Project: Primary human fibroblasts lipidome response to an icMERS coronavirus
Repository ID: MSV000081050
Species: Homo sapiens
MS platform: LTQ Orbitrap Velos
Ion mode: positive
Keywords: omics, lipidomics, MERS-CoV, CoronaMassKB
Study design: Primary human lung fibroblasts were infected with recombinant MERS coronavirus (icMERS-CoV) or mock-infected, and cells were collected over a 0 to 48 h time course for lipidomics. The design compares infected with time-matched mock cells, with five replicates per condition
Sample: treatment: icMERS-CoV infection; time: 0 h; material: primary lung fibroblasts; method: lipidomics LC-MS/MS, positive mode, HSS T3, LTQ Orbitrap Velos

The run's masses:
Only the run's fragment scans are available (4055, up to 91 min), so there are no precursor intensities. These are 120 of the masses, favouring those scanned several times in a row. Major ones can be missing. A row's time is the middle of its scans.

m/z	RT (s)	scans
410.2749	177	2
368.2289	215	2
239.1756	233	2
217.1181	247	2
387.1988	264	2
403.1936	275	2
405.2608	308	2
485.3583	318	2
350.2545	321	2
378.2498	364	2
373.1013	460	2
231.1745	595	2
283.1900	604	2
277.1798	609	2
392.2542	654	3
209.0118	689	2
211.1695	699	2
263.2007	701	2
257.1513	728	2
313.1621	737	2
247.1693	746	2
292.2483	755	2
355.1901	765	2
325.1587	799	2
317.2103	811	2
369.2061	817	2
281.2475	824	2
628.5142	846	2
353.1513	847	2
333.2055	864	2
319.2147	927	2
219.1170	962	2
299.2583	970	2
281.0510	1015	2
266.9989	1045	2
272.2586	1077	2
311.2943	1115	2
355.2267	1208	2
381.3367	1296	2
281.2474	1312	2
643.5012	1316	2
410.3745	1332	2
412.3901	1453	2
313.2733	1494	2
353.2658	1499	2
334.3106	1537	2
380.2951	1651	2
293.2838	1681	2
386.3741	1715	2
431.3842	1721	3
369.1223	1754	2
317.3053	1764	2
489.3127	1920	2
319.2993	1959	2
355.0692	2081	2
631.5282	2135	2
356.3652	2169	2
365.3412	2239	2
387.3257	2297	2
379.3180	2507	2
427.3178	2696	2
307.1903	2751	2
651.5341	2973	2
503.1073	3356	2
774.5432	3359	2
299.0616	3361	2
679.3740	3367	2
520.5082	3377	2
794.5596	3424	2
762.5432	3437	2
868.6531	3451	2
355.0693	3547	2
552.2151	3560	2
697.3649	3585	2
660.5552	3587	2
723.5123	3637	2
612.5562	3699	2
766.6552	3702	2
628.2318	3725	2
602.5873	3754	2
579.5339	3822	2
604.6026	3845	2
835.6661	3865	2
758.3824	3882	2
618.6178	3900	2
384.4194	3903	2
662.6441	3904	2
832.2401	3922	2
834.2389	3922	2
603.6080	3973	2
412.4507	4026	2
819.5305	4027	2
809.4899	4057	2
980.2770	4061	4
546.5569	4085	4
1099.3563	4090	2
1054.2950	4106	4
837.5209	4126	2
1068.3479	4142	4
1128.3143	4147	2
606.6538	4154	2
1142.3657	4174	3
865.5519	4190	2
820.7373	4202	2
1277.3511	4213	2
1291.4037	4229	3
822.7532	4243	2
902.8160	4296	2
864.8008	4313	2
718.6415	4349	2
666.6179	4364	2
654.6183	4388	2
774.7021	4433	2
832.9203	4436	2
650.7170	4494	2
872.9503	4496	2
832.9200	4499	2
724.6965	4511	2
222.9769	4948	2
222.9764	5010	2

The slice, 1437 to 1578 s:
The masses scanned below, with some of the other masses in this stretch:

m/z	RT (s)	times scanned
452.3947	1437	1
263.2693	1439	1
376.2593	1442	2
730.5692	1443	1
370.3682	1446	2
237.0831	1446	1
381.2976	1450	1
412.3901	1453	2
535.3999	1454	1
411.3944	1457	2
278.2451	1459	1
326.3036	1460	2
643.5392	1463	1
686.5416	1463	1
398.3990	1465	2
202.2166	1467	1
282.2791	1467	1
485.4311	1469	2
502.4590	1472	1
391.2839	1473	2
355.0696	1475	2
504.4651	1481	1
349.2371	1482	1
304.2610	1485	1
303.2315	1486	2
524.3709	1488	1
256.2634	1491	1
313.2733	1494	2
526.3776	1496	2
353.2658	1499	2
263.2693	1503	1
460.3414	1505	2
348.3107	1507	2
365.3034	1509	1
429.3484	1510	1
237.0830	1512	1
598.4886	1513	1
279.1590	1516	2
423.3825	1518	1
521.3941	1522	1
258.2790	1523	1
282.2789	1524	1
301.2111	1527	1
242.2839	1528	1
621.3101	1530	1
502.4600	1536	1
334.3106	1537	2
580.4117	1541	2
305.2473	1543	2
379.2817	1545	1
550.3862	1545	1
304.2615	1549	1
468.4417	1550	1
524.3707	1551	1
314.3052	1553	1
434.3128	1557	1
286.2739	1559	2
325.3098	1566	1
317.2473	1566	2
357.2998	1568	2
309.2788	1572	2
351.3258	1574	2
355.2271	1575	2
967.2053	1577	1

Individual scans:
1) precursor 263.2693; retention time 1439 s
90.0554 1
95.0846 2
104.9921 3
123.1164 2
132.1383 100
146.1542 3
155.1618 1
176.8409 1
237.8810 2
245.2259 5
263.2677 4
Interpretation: Best ion formula, uncertain: C14H35N2O2+. (p = 0.74)

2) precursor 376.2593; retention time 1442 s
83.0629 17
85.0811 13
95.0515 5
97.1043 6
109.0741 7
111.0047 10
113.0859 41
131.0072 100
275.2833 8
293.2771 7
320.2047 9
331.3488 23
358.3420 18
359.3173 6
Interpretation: Composition C21H34N3O3+; not identified further. A better scan would help confirm this. Much of the strong signal is not assigned to this ion.

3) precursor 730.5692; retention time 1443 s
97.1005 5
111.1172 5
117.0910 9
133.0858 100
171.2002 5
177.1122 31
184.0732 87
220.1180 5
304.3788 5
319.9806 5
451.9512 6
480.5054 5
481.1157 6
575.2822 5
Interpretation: By mass alone: 133.0858 C6H13O3+, 117.0910 C6H13O2+, 111.1172 C8H15+, 97.1005 C7H13+. Commonly read as 133.0858 (polyethylene glycol unit), though other structures fit. Formula: undetermined. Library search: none.

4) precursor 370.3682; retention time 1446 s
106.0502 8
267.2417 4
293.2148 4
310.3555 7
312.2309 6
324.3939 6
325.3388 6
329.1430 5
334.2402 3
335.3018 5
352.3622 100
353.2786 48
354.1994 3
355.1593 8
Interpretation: Best ion formula, uncertain: C23H48NO2+. Another ion of the same compound would help confirm this.

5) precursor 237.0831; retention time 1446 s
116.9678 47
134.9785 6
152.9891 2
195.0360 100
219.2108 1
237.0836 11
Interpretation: Reads as inorganic or metal-containing ion. (p = 0.93)

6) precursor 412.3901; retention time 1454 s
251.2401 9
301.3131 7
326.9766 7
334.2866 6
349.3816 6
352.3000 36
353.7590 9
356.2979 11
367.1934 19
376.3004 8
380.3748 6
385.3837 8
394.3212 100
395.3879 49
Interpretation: Best ion formula, uncertain: C24H50N3O2+. A better scan would help confirm this. Much of the strong signal is not assigned to this ion.

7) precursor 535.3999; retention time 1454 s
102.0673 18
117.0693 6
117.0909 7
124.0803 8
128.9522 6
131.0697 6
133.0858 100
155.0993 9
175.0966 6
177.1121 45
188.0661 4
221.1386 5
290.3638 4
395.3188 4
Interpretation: By mass alone: 133.0858 C6H13O3+, 117.0909 C6H13O2+, 117.0693 C9H9+. Commonly read as 133.0858 (polyethylene glycol unit), though other structures fit. Ranked ion formulas (unconfirmed): C32H55O6+ 0.63. If right, neutral C32H54O6, [M+H]+. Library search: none.

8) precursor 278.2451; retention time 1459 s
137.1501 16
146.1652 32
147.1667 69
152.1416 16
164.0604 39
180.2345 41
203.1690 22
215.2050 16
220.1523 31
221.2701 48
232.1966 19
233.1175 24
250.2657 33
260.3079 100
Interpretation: Best ion formula, uncertain: C16H33NNaO+. Another ion of the same compound would help confirm this. Much of the strong signal is not assigned to this ion.

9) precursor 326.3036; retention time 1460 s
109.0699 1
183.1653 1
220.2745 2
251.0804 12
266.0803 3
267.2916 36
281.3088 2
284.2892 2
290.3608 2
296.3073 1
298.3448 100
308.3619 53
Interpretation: Composition C20H40NO2+; not identified further. A better scan would help confirm this. Much of the strong signal is not assigned to this ion.

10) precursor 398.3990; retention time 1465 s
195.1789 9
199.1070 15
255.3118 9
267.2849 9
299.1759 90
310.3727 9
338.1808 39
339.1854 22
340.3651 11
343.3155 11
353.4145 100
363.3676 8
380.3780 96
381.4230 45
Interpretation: Best ion formula, uncertain: C25H52NO2+. Much of the strong signal is not assigned to this ion.

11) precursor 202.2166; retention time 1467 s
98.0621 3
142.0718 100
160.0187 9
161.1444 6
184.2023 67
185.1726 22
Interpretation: Best ion formula, uncertain: C12H28NO+. Much of the strong signal is not assigned to this ion.

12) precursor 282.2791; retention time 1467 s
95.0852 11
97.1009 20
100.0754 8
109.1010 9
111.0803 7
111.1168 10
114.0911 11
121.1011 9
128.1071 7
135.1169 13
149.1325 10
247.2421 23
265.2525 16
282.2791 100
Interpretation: Losses from the precursor: NH3 to 265.2525, H2O + NH3 to 247.2421. A weak lead: FA 18:1 amide, C18H35NO, [M+H]+. (p = 0.53)

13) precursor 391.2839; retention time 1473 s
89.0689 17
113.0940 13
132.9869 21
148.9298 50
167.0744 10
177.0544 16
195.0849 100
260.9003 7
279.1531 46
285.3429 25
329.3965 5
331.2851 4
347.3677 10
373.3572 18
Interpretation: Best ion formula, uncertain: C24H39O4+. Much of the strong signal is not assigned to this ion.

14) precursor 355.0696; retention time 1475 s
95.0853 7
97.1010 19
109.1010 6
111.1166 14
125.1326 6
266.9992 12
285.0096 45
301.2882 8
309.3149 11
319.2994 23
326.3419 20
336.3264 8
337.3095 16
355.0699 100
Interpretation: Reads as siloxane background ion. (p = 0.95)

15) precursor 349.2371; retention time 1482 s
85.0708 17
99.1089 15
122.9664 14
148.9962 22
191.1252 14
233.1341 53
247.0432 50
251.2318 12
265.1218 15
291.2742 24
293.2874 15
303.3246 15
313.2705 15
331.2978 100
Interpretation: Best ion formula, uncertain: C21H33O4+. Much of the strong signal is not assigned to this ion.

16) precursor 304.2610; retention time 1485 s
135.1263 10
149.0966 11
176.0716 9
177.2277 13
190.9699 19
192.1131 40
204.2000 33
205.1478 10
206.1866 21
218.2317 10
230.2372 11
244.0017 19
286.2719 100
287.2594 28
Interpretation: Composition C18H35NNaO+; not identified further. Another ion of the same compound would help confirm this. Much of the strong signal is not assigned to this ion.

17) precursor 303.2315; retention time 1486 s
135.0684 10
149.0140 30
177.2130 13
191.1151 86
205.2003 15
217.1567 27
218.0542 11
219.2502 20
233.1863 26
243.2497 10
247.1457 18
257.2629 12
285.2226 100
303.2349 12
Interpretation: Ion C20H31O2+, likely [M+H]+ of C20H30O2; structure open. Much of the strong signal is not assigned to this ion.

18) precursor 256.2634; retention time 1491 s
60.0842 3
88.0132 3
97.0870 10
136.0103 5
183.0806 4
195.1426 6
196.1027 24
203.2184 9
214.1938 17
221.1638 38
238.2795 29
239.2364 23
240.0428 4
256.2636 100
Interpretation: Losses from the precursor: NH3 to 239.2364. Best ion formula, uncertain: C16H34NO+.

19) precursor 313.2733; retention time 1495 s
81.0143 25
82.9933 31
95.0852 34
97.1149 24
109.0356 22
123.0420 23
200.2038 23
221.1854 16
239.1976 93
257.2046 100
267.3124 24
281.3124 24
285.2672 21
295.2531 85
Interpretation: Best ion formula, uncertain: C19H37O3+. Much of the strong signal is not assigned to this ion.

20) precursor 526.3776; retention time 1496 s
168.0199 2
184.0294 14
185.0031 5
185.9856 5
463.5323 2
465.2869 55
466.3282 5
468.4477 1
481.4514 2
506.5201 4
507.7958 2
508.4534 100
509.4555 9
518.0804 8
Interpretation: Best ion formula, uncertain: C26H55NO7P+. The selected precursor is its M+2 isotope peak.

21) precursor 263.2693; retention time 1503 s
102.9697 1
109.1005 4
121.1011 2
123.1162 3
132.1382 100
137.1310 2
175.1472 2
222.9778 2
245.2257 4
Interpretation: Best ion formula, uncertain: C14H35N2O2+. (p = 0.74)

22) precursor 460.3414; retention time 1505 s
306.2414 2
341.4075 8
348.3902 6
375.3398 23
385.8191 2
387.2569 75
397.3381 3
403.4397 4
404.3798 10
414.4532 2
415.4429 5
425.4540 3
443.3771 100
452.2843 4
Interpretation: Composition C28H46NO4+; not identified further. A better scan would help confirm this. Much of the strong signal is not assigned to this ion.

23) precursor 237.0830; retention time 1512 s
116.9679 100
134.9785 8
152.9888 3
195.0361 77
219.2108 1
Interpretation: Reads as inorganic or metal-containing ion. (p = 0.93)

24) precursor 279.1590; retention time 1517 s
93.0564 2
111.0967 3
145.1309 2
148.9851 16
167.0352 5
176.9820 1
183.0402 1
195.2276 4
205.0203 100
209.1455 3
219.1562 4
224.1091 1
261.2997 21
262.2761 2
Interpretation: Composition C16H23O4+; not identified further. A better scan would help confirm this. Much of the strong signal is not assigned to this ion.

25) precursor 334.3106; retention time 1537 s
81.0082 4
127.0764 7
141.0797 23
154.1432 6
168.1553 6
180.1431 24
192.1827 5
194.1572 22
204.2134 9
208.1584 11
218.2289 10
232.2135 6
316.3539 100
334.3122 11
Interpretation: Composition C22H40NO+; not identified further. A better scan would help confirm this. Much of the strong signal is not assigned to this ion.

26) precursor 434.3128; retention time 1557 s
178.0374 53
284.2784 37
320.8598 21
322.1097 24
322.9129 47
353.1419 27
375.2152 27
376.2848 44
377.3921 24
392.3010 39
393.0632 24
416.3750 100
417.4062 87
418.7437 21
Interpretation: Formula: undetermined. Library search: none.

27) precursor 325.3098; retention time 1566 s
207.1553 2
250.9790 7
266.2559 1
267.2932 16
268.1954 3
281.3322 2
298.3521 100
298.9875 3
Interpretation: Composition C21H41O2+; not identified further. A better scan would help confirm this. Much of the strong signal is not assigned to this ion.

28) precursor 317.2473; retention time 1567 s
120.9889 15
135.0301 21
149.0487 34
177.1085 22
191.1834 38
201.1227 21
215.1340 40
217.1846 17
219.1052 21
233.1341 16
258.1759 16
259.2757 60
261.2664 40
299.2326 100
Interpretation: Best ion formula, uncertain: C21H33O2+. Much of the strong signal is not assigned to this ion.

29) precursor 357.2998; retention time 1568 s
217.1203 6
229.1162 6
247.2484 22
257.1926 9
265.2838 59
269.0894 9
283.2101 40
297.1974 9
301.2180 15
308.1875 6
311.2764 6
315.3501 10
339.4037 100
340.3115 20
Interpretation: Best ion formula, uncertain: C21H41O4+. Much of the strong signal is not assigned to this ion.

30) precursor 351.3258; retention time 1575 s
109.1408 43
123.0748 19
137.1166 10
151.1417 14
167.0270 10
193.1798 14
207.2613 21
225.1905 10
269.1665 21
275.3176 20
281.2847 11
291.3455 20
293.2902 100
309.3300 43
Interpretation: Composition C23H43O2+; not identified further. A better scan would help confirm this. Much of the strong signal is not assigned to this ion.

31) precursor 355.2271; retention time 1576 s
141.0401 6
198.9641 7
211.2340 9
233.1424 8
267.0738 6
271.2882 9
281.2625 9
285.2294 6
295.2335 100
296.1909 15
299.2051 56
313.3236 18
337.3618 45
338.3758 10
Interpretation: Reads as siloxane background ion. A better scan would help confirm this. (p = 0.93)

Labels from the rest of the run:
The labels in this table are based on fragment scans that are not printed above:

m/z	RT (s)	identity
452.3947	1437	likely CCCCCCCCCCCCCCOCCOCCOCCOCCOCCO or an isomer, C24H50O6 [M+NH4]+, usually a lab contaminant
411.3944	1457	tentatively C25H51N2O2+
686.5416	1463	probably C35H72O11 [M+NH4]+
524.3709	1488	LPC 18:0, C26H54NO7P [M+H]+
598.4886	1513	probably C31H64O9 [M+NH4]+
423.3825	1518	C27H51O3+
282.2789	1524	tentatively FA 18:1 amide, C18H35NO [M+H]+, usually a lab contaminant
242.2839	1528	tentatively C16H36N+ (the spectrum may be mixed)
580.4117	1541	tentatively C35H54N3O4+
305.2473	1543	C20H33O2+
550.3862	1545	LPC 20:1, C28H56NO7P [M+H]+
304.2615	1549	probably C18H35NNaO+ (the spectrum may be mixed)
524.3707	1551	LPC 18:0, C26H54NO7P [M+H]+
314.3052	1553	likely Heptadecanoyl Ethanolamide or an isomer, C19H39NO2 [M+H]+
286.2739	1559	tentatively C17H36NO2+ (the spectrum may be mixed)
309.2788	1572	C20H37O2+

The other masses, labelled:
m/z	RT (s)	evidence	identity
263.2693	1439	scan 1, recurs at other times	tentatively C14H35N2O2+ (perhaps background, or a peak's tail)
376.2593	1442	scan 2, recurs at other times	probably C21H34N3O3+ (the spectrum may be mixed) (perhaps background, or a peak's tail)
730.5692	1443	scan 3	unknown
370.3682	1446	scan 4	tentatively C23H48NO2+
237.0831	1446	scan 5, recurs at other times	probably an inorganic or metal-containing ion (perhaps background, or a peak's tail)
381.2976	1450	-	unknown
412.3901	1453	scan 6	tentatively C24H50N3O2+ (the spectrum may be mixed)
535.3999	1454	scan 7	unknown
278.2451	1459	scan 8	tentatively C16H33NNaO+ (the spectrum may be mixed)
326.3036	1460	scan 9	probably C20H40NO2+ (the spectrum may be mixed)
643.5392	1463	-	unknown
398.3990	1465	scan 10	tentatively C25H52NO2+ (the spectrum may be mixed)
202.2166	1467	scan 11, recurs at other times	tentatively C12H28NO+ (the spectrum may be mixed) (perhaps background, or a peak's tail)
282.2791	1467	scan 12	tentatively FA 18:1 amide, C18H35NO [M+H]+, usually a lab contaminant
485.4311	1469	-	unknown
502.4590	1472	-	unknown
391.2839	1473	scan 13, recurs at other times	tentatively C24H39O4+ (the spectrum may be mixed) (perhaps background, or a peak's tail)
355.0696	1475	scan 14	probably a siloxane background ion
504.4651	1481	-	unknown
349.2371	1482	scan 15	tentatively C21H33O4+ (the spectrum may be mixed)
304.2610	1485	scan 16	probably C18H35NNaO+ (the spectrum may be mixed)
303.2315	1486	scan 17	probably C20H30O2 [M+H]+ (the spectrum may be mixed)
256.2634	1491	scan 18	tentatively C16H34NO+
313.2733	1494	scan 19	tentatively C19H37O3+ (the spectrum may be mixed)
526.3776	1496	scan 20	perhaps an isotope peak of C26H55NO7P+
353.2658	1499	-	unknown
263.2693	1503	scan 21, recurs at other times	tentatively C14H35N2O2+ (perhaps background, or a peak's tail)
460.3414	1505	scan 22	probably C28H46NO4+ (the spectrum may be mixed)
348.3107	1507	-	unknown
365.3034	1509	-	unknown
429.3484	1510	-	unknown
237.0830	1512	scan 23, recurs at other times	probably an inorganic or metal-containing ion (perhaps background, or a peak's tail)
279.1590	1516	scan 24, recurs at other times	probably C16H23O4+ (the spectrum may be mixed) (perhaps background, or a peak's tail)
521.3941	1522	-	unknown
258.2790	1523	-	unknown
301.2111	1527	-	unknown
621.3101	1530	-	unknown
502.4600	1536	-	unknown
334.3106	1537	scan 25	probably C22H40NO+ (the spectrum may be mixed)
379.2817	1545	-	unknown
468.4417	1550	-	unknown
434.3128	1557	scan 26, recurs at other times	unknown (perhaps background, or a peak's tail)
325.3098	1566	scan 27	probably C21H41O2+ (the spectrum may be mixed)
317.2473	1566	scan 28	tentatively C21H33O2+ (the spectrum may be mixed)
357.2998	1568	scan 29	tentatively C21H41O4+ (the spectrum may be mixed)
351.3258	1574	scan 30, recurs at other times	probably C23H43O2+ (the spectrum may be mixed) (perhaps background, or a peak's tail)
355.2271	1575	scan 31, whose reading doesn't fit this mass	unknown
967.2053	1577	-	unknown